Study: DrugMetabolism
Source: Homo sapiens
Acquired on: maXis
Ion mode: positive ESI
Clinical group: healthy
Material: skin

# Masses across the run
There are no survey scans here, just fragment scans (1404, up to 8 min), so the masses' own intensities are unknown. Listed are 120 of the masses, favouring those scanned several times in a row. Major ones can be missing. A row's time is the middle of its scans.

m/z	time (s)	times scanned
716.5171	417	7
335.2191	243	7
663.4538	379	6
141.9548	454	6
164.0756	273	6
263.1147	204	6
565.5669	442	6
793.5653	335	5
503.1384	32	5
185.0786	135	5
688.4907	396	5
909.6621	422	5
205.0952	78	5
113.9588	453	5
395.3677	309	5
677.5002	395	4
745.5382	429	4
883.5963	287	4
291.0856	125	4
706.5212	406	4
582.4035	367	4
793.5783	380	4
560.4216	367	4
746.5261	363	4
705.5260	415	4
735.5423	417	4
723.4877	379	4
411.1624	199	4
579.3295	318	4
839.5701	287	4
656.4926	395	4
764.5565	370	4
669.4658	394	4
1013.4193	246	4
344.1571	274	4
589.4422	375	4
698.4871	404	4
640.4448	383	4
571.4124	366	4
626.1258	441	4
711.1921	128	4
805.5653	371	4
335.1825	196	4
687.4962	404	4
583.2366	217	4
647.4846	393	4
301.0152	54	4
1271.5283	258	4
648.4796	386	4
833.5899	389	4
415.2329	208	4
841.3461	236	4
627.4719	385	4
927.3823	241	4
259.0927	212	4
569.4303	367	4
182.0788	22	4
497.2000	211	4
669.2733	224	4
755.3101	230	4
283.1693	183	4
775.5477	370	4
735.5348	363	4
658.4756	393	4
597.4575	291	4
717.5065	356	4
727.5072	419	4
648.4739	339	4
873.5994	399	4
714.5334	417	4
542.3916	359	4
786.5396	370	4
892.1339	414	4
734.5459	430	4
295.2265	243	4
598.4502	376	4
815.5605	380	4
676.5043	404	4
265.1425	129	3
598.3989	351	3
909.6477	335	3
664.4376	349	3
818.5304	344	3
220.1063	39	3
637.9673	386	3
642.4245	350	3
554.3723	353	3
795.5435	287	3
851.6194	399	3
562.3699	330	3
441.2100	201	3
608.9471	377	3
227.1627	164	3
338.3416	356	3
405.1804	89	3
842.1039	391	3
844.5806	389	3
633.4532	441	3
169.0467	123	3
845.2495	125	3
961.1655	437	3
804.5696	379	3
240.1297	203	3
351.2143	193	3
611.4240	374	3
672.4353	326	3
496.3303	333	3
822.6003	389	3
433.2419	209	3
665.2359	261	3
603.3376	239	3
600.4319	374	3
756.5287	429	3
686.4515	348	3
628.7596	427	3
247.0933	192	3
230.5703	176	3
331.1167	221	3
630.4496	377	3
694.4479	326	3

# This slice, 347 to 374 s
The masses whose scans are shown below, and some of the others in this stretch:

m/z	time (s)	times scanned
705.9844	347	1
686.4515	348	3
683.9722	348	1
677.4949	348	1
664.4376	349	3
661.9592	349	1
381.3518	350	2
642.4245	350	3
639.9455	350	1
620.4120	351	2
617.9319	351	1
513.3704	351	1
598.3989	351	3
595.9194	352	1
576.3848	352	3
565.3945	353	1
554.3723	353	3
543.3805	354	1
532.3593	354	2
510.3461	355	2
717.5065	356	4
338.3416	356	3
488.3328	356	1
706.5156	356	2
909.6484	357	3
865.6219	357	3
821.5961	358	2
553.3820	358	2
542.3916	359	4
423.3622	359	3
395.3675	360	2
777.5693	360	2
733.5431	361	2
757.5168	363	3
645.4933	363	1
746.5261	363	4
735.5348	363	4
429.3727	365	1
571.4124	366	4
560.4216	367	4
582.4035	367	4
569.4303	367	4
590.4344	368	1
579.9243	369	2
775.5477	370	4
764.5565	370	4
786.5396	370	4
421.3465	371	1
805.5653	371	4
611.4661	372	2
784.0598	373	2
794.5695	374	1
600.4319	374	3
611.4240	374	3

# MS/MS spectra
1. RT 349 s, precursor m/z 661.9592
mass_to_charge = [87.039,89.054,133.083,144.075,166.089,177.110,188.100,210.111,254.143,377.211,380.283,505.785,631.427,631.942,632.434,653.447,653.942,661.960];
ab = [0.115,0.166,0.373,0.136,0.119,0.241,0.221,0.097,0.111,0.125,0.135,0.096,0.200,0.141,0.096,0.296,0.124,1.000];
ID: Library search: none. Formula: undetermined. Losses from the precursor: CH2O to 631.942. Low-mass fragments fit 144.075 C5H10N3O2+.

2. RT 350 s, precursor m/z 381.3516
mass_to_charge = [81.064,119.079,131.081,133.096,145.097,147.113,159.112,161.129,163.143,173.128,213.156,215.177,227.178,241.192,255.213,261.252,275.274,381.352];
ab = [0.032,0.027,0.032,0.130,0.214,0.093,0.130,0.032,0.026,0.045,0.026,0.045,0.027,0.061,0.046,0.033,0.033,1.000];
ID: Ion formula probably C28H45+. This scan alone may not settle the call.

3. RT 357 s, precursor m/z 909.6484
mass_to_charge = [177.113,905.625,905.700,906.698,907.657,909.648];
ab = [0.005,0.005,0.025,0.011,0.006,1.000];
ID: Ion formula probably C46H94NaO15+. Another ion of the same compound would help confirm this.

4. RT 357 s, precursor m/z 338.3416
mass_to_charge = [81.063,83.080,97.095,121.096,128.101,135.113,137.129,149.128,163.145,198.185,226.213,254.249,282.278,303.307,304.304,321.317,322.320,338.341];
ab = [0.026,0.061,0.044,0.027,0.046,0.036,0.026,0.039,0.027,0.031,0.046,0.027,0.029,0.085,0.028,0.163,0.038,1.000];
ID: Fragments: 321.317 C22H41O+, 282.278 C18H36NO+, 254.249 C16H32NO+, 198.185 C12H24NO+. Tentatively the lipid FA 22:1 amide (C22H43NO, [M+H]+).

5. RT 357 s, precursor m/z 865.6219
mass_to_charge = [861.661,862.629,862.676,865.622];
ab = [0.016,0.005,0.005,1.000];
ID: Ion formula probably C44H90NaO14+. Another ion of the same compound would help confirm this.

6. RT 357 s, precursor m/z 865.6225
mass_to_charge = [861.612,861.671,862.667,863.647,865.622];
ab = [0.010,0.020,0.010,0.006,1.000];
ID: Ion formula probably C44H90NaO14+. Another ion of the same compound would help confirm this.

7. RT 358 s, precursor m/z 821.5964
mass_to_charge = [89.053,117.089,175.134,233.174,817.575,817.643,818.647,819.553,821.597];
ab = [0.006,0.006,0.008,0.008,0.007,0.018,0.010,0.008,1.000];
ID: Ion formula probably C42H86NaO13+. Another ion of the same compound would help confirm this.

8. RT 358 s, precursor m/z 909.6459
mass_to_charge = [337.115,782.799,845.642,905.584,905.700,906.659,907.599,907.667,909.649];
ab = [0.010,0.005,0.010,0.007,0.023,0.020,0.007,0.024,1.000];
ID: Ion formula probably C46H94NaO15+. Another ion of the same compound would help confirm this.

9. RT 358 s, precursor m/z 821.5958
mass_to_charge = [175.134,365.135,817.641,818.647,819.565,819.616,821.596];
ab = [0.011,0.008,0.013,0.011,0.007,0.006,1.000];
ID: Ion formula probably C42H86NaO13+. Another ion of the same compound would help confirm this.

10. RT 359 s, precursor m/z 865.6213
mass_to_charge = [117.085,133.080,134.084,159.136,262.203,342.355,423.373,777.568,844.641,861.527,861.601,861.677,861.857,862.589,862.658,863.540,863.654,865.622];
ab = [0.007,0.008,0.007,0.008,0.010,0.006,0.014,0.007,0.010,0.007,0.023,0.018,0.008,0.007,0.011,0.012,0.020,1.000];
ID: Ion formula probably C44H90NaO14+. Another ion of the same compound would help confirm this.

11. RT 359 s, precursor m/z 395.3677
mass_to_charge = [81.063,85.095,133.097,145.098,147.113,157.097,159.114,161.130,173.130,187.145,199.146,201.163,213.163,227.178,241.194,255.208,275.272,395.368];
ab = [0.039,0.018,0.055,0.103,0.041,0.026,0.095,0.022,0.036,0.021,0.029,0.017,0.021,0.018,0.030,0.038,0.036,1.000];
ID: Ion formula probably C29H47+. This scan alone may not settle the call.

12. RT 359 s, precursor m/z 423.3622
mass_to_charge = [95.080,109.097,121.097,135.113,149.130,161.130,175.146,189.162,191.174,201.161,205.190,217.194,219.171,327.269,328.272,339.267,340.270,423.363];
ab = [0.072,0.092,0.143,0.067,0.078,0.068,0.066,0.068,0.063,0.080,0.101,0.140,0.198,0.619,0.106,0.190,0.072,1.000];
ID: Assigned ions: 327.269 C23H35O+, 219.171 C15H23O+. C30H47O+; most likely C30H46O as [M+H]+. No structure assigned. (p = 0.85)

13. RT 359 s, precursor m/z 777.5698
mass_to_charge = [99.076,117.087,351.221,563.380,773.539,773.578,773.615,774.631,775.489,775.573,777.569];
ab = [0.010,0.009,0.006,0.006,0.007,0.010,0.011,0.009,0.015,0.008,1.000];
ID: The ion is C40H82NaO12+. Another ion of the same compound would help confirm this.

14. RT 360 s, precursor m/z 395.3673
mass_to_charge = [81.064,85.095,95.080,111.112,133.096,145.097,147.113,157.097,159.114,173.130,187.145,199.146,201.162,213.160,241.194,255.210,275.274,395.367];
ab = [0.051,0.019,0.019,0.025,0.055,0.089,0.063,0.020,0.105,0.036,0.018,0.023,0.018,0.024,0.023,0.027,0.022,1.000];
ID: Ion formula probably C29H47+. This scan alone may not settle the call.

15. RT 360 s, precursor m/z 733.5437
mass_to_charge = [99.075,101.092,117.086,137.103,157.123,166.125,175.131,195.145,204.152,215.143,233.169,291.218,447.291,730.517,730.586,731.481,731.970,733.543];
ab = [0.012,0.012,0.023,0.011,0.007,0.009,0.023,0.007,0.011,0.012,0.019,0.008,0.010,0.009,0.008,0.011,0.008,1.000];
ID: Ion formula probably C38H78NaO11+. Another ion of the same compound would help confirm this.

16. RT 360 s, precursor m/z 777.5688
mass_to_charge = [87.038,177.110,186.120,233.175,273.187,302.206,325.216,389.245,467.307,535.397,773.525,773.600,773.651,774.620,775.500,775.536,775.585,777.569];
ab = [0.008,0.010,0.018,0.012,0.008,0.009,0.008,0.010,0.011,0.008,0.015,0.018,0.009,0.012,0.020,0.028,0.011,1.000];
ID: The ion is C40H82NaO12+. Another ion of the same compound would help confirm this.

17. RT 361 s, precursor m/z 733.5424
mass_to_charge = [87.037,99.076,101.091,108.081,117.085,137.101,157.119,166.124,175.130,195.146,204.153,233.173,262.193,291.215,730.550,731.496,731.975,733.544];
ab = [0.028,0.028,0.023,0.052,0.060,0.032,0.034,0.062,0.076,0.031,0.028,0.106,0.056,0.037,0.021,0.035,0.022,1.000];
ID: Ion formula probably C38H78NaO11+. Another ion of the same compound would help confirm this.

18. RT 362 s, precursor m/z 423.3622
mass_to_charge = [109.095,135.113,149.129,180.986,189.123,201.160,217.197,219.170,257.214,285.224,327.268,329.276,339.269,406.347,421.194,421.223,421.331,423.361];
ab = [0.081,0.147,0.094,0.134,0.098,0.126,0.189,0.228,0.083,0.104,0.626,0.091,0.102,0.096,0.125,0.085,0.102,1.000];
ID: Ion formula probably C30H47O+. This scan alone may not settle the call.

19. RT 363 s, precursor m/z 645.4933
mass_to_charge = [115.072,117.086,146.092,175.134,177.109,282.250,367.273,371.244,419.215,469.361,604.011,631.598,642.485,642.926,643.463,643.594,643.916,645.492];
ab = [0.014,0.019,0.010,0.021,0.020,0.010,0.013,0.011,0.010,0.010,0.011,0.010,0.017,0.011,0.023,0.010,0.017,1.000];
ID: Ion formula probably C34H70NaO9+. Another ion of the same compound would help confirm this.

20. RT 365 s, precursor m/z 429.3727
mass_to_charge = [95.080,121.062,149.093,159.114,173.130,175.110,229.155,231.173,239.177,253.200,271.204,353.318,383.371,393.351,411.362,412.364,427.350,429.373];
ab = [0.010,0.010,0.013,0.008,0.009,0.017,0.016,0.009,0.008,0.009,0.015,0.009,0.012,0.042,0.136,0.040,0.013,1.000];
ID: The ion is C29H49O2+. This scan alone may not settle the call. (p = 0.95)

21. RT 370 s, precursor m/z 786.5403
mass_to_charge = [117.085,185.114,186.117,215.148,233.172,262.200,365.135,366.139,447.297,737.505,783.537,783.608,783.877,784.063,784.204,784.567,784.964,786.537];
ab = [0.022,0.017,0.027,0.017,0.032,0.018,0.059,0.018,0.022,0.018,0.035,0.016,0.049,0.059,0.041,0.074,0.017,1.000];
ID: Ion formula probably C46H77NO7P+. Another ion of the same compound would help confirm this.

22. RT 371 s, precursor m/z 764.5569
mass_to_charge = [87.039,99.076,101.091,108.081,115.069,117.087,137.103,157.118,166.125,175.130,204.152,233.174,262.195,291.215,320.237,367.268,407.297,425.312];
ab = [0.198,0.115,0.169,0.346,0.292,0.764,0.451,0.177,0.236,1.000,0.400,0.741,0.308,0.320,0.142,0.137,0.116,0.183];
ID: Ion formula probably C42H79NNaO9+. Another ion of the same compound would help confirm this.

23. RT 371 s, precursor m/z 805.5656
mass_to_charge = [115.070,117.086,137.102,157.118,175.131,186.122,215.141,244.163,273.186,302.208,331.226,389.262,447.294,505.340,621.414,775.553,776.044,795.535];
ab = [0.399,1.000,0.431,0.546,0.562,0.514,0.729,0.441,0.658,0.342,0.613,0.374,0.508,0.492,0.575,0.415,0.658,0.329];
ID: Ion formula probably C46H79NO8P+. What was isolated is the M+1 isotope of that ion. (p = 0.66)

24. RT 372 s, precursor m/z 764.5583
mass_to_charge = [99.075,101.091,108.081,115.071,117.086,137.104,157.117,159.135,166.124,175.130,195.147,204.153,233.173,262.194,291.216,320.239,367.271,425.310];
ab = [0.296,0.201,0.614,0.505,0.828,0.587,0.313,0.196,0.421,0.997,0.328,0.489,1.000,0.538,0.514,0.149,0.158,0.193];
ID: Ion formula probably C42H79NNaO9+. Another ion of the same compound would help confirm this.

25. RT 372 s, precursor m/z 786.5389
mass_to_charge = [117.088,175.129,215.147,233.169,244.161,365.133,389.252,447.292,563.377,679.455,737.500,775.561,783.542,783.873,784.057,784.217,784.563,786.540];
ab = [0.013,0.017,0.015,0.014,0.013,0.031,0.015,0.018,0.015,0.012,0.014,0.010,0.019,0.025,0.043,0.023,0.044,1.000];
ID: Ion formula probably C46H77NO7P+. Another ion of the same compound would help confirm this.

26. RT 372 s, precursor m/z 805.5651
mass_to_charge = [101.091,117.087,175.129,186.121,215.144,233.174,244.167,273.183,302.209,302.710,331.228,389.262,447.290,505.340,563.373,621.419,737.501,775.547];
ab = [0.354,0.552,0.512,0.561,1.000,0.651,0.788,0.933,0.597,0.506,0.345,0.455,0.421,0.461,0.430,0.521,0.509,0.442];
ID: Ion formula probably C46H79NO8P+. What was isolated is the M+1 isotope of that ion. (p = 0.66)

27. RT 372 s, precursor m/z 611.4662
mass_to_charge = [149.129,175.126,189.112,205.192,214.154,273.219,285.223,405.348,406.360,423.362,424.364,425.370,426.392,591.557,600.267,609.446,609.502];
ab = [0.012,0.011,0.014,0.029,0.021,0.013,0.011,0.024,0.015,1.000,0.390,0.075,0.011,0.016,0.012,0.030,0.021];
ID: C39H63O5+; most likely C39H62O5 as [M+H]+. No structure assigned. (p = 0.89) Likely class: Prenol lipids.

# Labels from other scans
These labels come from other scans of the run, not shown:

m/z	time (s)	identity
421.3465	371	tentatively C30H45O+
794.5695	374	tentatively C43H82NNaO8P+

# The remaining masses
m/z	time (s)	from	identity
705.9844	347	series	probably a PEG-type polymer or detergent, in a series 44.026 Da apart in neutral mass
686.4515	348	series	probably a PEG-type polymer or detergent, in a series 44.026 Da apart in neutral mass
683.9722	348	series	probably a PEG-type polymer or detergent, in a series 44.026 Da apart in neutral mass
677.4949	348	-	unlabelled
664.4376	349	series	probably a PEG-type polymer or detergent, in a series 44.026 Da apart in neutral mass
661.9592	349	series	probably a PEG-type polymer or detergent, in a series 44.026 Da apart in neutral mass
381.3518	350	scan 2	tentatively C28H45+
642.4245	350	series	probably a PEG-type polymer or detergent, in a series 44.026 Da apart in neutral mass
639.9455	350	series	probably a PEG-type polymer or detergent, in a series 44.026 Da apart in neutral mass
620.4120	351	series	probably a PEG-type polymer or detergent, in a series 44.026 Da apart in neutral mass
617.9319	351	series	probably a PEG-type polymer or detergent, in a series 44.026 Da apart in neutral mass
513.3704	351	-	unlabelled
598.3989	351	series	probably a PEG-type polymer or detergent, in a series 44.026 Da apart in neutral mass
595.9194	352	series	probably a PEG-type polymer or detergent, in a series 44.026 Da apart in neutral mass
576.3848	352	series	probably a PEG-type polymer or detergent, in a series 44.026 Da apart in neutral mass
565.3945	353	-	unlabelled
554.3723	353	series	probably a PEG-type polymer or detergent, in a series 44.026 Da apart in neutral mass
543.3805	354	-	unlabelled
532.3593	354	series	probably a PEG-type polymer or detergent, in a series 44.026 Da apart in neutral mass
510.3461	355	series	probably a PEG-type polymer or detergent, in a series 44.026 Da apart in neutral mass
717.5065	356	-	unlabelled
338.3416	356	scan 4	tentatively FA 22:1 amide, C22H43NO [M+H]+, usually a lab contaminant
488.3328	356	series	probably a PEG-type polymer or detergent, in a series 44.026 Da apart in neutral mass
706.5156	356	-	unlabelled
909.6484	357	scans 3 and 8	tentatively C46H94NaO15+
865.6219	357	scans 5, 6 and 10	tentatively C44H90NaO14+
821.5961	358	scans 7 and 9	tentatively C42H86NaO13+
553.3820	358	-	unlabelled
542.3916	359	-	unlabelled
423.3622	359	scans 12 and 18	probably C30H46O [M+H]+
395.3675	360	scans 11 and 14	tentatively C29H47+
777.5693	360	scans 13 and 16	probably C40H82NaO12+
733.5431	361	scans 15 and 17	tentatively C38H78NaO11+
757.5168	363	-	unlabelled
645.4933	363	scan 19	tentatively C34H70NaO9+
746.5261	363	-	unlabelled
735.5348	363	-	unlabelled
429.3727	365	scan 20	probably C29H49O2+
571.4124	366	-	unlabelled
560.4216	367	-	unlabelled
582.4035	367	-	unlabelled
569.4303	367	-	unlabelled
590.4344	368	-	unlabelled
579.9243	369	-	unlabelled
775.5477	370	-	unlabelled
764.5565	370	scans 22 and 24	tentatively C42H79NNaO9+
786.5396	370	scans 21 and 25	tentatively C46H77NO7P+
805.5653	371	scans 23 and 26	perhaps an isotope peak of C46H79NO8P+
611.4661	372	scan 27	probably C39H62O5 [M+H]+
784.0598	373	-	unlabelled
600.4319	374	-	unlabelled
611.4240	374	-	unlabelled